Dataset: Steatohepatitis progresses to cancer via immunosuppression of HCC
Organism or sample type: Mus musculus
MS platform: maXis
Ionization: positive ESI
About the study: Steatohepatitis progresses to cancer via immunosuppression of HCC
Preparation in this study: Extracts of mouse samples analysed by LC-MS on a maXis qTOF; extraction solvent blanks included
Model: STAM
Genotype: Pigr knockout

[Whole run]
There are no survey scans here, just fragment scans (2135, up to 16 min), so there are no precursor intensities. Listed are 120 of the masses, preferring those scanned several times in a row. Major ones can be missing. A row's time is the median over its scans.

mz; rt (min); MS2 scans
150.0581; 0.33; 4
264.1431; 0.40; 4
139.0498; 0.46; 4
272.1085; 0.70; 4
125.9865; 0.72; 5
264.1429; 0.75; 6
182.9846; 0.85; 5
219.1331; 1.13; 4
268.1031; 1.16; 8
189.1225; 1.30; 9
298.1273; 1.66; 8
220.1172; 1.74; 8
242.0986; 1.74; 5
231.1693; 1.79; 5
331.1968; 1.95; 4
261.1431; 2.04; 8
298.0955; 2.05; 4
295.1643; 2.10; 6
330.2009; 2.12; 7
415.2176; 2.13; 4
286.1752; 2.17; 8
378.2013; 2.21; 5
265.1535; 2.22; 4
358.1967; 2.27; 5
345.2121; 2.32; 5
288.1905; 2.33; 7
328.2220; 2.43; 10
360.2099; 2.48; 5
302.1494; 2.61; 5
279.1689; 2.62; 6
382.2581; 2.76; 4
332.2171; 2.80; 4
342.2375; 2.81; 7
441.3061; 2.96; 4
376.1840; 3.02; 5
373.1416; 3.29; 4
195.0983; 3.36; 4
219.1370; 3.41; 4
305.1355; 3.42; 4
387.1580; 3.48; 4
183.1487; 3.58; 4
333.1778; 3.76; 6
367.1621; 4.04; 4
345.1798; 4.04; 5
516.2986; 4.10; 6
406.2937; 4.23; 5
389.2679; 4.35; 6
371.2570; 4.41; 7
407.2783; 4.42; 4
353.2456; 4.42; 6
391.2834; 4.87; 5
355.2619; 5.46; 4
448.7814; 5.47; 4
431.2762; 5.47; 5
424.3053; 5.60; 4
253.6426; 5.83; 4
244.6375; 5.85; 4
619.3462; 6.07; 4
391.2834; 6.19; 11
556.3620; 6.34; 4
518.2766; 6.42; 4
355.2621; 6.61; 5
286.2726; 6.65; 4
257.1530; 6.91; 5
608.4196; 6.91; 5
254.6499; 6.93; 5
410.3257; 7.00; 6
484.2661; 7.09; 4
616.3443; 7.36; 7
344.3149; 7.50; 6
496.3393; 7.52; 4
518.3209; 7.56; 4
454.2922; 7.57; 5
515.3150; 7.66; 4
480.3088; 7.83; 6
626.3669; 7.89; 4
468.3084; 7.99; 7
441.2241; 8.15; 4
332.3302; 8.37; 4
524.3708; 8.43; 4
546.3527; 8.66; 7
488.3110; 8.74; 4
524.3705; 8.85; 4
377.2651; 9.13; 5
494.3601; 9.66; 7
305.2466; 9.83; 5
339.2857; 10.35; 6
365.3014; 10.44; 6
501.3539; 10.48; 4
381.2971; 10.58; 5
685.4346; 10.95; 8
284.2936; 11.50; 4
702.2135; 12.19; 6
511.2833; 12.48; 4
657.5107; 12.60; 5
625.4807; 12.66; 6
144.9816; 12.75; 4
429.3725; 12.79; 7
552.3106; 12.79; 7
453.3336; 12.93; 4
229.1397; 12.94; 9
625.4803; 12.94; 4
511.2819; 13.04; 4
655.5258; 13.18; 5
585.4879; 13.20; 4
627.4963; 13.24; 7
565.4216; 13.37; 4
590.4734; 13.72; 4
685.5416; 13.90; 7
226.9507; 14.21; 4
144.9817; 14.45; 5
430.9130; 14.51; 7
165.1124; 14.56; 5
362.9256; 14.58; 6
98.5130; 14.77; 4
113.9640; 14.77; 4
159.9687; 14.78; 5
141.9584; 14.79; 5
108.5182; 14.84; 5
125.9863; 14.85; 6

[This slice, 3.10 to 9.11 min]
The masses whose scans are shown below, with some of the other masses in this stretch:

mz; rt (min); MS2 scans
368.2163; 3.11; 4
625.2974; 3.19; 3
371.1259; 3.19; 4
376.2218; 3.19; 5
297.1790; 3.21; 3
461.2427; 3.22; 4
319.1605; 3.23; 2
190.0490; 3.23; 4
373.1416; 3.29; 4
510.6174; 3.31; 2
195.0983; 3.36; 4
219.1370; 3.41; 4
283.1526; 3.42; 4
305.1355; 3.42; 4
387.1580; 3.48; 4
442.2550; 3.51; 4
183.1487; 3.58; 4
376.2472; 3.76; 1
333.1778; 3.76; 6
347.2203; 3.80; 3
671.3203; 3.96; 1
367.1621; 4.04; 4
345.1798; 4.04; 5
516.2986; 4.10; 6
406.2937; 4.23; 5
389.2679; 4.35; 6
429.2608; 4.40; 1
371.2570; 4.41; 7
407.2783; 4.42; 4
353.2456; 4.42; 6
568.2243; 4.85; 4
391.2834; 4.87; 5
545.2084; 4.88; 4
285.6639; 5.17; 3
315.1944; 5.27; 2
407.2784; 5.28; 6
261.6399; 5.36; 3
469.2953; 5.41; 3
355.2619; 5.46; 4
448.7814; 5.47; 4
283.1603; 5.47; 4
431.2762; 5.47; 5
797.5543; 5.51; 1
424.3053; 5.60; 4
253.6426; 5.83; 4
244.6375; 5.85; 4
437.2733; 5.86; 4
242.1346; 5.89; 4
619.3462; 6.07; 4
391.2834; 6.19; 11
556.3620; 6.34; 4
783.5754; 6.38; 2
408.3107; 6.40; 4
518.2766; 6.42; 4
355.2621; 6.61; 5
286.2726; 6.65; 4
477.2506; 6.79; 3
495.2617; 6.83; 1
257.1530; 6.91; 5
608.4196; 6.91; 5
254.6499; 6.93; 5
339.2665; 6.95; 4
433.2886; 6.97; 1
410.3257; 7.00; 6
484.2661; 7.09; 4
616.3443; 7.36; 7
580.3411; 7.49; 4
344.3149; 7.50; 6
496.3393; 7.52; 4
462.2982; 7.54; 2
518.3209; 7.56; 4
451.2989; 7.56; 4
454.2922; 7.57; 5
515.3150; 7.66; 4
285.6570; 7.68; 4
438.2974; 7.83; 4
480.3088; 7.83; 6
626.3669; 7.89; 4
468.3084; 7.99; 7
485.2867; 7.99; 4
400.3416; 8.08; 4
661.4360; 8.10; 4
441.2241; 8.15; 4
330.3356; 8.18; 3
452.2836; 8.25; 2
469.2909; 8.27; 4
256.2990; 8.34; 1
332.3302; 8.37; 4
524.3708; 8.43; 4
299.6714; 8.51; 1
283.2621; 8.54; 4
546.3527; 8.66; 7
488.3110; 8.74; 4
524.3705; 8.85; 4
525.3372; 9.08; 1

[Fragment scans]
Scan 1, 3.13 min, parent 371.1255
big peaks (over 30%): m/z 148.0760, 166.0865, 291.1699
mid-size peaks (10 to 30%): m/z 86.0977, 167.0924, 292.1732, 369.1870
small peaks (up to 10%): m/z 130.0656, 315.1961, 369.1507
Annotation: Losses from the precursor: SO3 to 291.1699. Small ions: 130.0656 C9H8N+.

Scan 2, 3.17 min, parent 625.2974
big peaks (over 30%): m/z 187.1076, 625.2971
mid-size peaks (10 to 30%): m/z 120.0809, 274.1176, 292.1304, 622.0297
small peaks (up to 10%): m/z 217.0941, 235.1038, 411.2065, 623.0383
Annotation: Tentative composition C31H41N6O8+. This scan alone may not settle the call.
Peak formulas, by exact mass: 120.0809 = C8H10N+ | 187.1076 = C8H15N2O3+ | 217.0941 = C7H13N4O4+ | 235.1038 = C7H15N4O5+ | 292.1304 = C14H18N3O4+ | 411.2065 = C27H27N2O2+ | 625.2971 = precursor

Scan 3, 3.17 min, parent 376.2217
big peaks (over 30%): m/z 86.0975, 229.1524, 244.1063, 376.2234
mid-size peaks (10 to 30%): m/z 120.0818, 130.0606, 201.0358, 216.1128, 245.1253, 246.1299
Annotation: Ion formula C20H30N3O4+; adduct and structure open. This scan alone may not settle the call.

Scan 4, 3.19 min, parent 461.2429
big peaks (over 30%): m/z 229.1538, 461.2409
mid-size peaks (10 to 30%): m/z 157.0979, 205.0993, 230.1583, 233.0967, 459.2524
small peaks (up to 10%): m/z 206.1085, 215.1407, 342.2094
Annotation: C20H37N4O6S+; most likely C20H36N4O6S as [M+H]+. No structure assigned. Class: Carboxylic acids and derivatives. This scan alone may not settle the call.
Peak formulas, by exact mass: 157.0979 = C7H13N2O2+ | 215.1407 = C10H19N2O3+ | 229.1538 = C11H21N2O3+ | 342.2094 = C18H32NO3S+ | 461.2409 = precursor

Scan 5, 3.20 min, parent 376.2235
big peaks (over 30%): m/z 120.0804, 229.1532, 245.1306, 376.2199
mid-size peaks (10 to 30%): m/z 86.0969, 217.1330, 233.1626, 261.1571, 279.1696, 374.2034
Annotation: Small ions: 120.0804 C8H10N+, 86.0969 C5H12N+.

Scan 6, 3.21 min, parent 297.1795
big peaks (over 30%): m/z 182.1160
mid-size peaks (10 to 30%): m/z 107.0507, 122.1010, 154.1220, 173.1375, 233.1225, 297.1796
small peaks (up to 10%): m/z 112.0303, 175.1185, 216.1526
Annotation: Ion formula C15H25N2O4+; adduct and structure open. This scan alone may not settle the call.

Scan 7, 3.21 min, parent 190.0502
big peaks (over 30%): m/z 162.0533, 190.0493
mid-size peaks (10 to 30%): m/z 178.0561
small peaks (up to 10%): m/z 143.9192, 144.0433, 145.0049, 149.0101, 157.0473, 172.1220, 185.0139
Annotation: Tentative composition C10H8NO3+.

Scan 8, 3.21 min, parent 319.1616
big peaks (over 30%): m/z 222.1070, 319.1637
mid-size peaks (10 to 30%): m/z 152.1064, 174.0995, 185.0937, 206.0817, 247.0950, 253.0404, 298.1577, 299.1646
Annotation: Tentative composition C15H24N2NaO4+. This ion alone may not settle the call.

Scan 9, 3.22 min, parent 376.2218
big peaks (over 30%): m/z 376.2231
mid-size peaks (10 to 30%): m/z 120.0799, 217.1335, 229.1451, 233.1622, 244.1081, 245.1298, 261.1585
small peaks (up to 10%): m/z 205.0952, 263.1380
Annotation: C20H30N3O4+; most likely C20H29N3O4 as [M+H]+. No structure assigned.
Peak formulas, by exact mass: 120.0799 = C8H10N+ | 217.1335 = C13H17N2O+ | 229.1451 = C12H21O4+ | 244.1081 = C13H14N3O2+ | 245.1298 = C14H17N2O2+ | 261.1585 = C15H21N2O2+ | 263.1380 = C14H19N2O3+ | 376.2231 = precursor
Ranked candidates for C20H29N3O4 [M+H]+: Pro-Phe-Ile, CCC(C)C(NC(=O)C(Cc1ccccc1)NC(=O)C1CCCN1)C(=O)O 7% | CCC(C)C1NC(=O)C(Cc2ccccc2)NC(=O)C(C(C)O)N(C)C1=O (in silico) 5% | something else 88%

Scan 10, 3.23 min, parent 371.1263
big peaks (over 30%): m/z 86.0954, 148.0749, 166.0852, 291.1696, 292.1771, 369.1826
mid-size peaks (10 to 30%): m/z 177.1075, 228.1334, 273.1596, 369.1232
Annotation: Losses from the precursor: SO3 to 291.1696.

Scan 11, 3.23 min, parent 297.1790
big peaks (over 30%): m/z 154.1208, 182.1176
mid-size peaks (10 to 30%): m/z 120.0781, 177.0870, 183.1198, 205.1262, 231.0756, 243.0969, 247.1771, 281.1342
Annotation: Tentative composition C15H25N2O4+. This scan alone may not settle the call. Some main peaks are unassigned, so the spectrum may be mixed.

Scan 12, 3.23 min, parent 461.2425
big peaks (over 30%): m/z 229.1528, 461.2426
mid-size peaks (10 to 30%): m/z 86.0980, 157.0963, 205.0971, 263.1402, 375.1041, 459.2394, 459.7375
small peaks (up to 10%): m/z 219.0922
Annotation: Ion formula C20H37N4O6S+; adduct and structure open. This scan alone may not settle the call.

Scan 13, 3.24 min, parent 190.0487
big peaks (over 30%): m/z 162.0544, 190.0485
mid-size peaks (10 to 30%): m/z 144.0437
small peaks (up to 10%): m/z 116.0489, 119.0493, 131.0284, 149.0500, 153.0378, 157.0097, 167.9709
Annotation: Losses from the precursor: CO to 162.0544, CH2O2 to 144.0437, C2H2O3 to 116.0489. Tentative formulas, best first: C10H8NO3+ 0.89. If right, neutral C10H7NO3, [M+H]+. Assuming C10H8NO3+: assigned product ions: 162.0544 C9H8NO2+, 144.0437 C9H6NO+, 119.0493 C8H7O+, 116.0489 C8H6N+.

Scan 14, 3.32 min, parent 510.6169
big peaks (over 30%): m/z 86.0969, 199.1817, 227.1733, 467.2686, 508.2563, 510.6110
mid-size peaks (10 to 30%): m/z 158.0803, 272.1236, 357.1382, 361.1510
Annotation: Small ions: 86.0969 C5H12N+.

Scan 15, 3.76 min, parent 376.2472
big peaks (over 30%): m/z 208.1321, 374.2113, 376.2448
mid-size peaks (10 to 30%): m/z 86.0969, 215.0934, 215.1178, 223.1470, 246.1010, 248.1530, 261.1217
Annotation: Small ions: 86.0969 C5H12N+.

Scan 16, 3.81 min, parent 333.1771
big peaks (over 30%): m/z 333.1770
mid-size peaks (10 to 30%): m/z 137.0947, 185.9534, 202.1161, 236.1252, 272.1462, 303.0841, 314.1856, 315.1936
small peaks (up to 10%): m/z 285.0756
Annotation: Tentative composition C16H26N2NaO4+. This scan alone may not settle the call.

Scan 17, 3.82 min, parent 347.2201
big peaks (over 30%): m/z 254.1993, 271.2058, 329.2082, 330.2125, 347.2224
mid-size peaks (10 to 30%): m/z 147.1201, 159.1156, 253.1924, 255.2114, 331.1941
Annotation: Tentative composition C21H31O4+. This scan alone may not settle the call.

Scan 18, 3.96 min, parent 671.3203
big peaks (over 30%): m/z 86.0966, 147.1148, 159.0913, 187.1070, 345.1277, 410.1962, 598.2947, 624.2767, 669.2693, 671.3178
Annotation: Small ions: 159.0913 C10H11N2+, 86.0966 C5H12N+.

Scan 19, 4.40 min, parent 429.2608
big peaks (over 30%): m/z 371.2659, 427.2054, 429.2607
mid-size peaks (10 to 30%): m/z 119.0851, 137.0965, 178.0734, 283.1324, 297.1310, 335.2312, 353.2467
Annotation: Small ions: 119.0851 C9H11+.

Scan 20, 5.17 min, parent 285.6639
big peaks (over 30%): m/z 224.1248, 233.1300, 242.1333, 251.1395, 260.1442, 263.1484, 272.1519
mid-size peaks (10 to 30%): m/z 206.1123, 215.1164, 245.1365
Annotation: No confident match or formula.

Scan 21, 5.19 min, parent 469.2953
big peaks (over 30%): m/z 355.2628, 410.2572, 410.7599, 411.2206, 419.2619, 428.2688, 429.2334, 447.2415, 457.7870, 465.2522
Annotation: No annotation.

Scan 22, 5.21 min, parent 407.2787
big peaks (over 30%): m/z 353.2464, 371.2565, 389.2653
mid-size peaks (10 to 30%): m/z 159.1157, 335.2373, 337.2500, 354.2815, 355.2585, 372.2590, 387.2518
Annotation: Ion formula C24H39O5+; adduct and structure open.

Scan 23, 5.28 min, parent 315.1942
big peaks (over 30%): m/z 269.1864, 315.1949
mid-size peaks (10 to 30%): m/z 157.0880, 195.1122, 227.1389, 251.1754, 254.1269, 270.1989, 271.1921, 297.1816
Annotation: Ion formula C20H27O3+; adduct and structure open.

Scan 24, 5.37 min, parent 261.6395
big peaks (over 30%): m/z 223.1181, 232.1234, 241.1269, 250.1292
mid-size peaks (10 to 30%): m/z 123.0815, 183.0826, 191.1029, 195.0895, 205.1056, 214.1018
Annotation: Unknown.

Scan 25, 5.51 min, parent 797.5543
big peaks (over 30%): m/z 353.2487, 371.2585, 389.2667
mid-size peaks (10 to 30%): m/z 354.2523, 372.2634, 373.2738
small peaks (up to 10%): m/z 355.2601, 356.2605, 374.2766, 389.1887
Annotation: Unknown.

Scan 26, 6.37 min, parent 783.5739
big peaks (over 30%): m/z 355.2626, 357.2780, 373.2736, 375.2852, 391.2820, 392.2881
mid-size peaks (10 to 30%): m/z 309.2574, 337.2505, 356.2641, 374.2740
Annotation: Tentative composition C48H79O8+. The call may need more than this one scan.

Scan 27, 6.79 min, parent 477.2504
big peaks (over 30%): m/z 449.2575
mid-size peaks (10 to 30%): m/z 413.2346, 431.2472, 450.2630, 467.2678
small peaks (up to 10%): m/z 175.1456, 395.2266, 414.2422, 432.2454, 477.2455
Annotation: Losses from the precursor: CO to 449.2575, CH2O2 to 431.2472, CH2O2 + H2O to 413.2346. Tentative formulas, best first: C25H38N2O5P+ 0.39.

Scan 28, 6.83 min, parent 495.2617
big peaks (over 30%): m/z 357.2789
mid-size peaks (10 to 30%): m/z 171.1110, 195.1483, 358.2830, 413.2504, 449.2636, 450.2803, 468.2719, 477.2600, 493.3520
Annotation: No annotation.

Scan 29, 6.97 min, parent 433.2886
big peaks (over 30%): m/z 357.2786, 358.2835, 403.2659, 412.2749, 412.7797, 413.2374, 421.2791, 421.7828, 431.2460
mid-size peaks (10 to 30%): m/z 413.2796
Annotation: Not annotated.

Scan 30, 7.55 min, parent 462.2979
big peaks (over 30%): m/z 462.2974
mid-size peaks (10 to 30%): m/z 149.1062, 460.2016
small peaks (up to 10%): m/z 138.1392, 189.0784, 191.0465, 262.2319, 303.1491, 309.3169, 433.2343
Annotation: Tentative composition C23H45NO6P+. This scan alone may not settle the call.

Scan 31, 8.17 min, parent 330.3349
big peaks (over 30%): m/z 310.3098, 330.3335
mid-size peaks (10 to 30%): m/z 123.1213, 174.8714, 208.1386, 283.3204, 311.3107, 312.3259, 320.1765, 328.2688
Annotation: Losses from the precursor: H2O to 312.3259.

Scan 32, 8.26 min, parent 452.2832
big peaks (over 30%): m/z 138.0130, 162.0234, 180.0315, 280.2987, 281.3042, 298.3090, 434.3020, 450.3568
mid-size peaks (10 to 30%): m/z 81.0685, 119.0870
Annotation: Tentative composition C25H42NO4S+. This scan alone may not settle the call.

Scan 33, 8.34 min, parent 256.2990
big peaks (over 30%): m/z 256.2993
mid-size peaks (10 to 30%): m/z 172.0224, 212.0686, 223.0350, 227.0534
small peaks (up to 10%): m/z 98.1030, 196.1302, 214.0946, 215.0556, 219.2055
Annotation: Tentative composition C17H38N+.

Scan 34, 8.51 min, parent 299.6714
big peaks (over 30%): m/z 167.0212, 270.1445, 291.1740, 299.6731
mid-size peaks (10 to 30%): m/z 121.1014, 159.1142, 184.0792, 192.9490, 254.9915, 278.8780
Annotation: Unknown.

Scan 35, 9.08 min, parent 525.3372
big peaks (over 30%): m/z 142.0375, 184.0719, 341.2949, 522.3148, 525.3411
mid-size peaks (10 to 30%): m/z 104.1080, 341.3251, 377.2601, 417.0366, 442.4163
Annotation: Small ions: 104.1080 C5H14NO+.

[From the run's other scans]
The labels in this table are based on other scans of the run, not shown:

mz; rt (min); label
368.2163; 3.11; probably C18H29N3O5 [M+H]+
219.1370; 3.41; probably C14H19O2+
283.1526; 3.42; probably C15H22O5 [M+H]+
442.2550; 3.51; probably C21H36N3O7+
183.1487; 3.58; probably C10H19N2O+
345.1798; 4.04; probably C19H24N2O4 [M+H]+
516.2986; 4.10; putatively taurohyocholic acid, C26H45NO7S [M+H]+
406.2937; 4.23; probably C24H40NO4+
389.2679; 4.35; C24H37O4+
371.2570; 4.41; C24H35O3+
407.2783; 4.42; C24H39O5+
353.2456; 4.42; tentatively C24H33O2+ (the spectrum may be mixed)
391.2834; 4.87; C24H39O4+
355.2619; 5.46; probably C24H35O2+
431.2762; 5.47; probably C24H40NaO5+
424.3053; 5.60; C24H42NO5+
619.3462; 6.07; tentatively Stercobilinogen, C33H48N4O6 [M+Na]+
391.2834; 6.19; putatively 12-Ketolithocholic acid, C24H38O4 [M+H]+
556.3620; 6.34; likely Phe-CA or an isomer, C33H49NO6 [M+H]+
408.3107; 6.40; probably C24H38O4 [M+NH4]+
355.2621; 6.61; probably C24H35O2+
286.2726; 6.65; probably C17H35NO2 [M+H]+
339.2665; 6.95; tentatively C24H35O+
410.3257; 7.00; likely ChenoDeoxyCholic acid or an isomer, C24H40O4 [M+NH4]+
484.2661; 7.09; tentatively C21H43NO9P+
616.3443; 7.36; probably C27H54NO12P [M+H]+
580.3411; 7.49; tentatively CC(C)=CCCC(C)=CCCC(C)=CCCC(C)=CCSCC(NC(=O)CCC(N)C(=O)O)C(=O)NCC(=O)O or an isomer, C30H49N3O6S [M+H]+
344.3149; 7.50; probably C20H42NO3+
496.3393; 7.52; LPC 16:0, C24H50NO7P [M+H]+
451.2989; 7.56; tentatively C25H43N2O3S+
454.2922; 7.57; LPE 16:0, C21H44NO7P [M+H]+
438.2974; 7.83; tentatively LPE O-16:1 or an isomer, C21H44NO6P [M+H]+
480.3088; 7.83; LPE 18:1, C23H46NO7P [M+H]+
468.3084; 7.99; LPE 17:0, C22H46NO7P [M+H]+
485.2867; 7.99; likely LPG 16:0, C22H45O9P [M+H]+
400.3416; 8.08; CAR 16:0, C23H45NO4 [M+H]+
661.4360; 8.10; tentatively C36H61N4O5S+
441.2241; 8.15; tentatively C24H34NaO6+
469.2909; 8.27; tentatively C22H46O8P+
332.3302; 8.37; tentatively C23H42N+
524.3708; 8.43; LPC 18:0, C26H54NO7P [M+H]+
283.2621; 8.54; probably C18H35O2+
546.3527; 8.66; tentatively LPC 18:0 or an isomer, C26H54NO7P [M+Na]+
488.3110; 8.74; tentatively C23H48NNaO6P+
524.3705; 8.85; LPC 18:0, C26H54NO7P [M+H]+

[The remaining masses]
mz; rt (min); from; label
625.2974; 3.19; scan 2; tentatively C31H41N6O8+
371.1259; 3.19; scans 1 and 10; unknown
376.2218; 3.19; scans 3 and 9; probably C20H29N3O4 [M+H]+
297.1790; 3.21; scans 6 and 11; probably C15H25N2O4+
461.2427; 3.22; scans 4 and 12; probably C20H36N4O6S [M+H]+
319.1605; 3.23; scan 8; tentatively C15H24N2NaO4+
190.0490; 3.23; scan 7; tentatively C10H8NO3+
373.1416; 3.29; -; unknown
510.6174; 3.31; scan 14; unknown
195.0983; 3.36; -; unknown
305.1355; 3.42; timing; probably [M+Na]+ of the molecule that gives 283.1526 (C15H22O5)
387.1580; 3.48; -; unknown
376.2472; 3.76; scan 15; unknown
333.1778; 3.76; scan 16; tentatively C16H26N2NaO4+
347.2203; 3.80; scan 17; tentatively C21H31O4+
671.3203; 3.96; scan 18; unknown
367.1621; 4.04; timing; probably [M+Na]+ of the molecule that gives 345.1798 (C19H24N2O4)
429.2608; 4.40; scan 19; unknown
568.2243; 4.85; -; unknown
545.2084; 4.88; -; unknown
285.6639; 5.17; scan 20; unknown
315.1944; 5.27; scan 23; probably C20H27O3+
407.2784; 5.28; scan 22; probably C24H39O5+
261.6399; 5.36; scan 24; unknown
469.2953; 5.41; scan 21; unknown
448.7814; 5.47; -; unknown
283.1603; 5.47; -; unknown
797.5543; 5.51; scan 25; unknown
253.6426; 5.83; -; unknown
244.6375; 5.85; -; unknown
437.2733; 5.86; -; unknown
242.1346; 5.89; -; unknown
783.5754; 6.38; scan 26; tentatively C48H79O8+
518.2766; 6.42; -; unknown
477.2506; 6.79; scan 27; unknown
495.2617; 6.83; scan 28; unknown
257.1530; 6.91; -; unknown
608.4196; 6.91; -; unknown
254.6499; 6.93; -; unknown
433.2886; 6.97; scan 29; unknown
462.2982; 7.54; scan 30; tentatively C23H45NO6P+
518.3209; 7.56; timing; probably [M+Na]+ of the molecule that gives 496.3393 (LPC 16:0)
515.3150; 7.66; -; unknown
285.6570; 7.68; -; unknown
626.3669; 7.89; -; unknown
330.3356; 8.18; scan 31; unknown
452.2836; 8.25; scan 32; tentatively C25H42NO4S+
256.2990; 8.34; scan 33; tentatively C17H38N+
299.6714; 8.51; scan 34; unknown
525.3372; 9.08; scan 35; unknown

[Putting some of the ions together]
- At 3.42 min, 2 masses probably come from one molecule, C15H22O5: 283.1526 [M+H]+ and 305.1355 [M+Na]+.
- At 4.04 min, 2 masses probably come from one molecule, C19H24N2O4: 345.1798 [M+H]+ and 367.1621 [M+Na]+.
- At 7.52 min, 2 masses probably come from one molecule, LPC 16:0 (C24H50NO7P): 496.3393 [M+H]+ and 518.3209 [M+Na]+.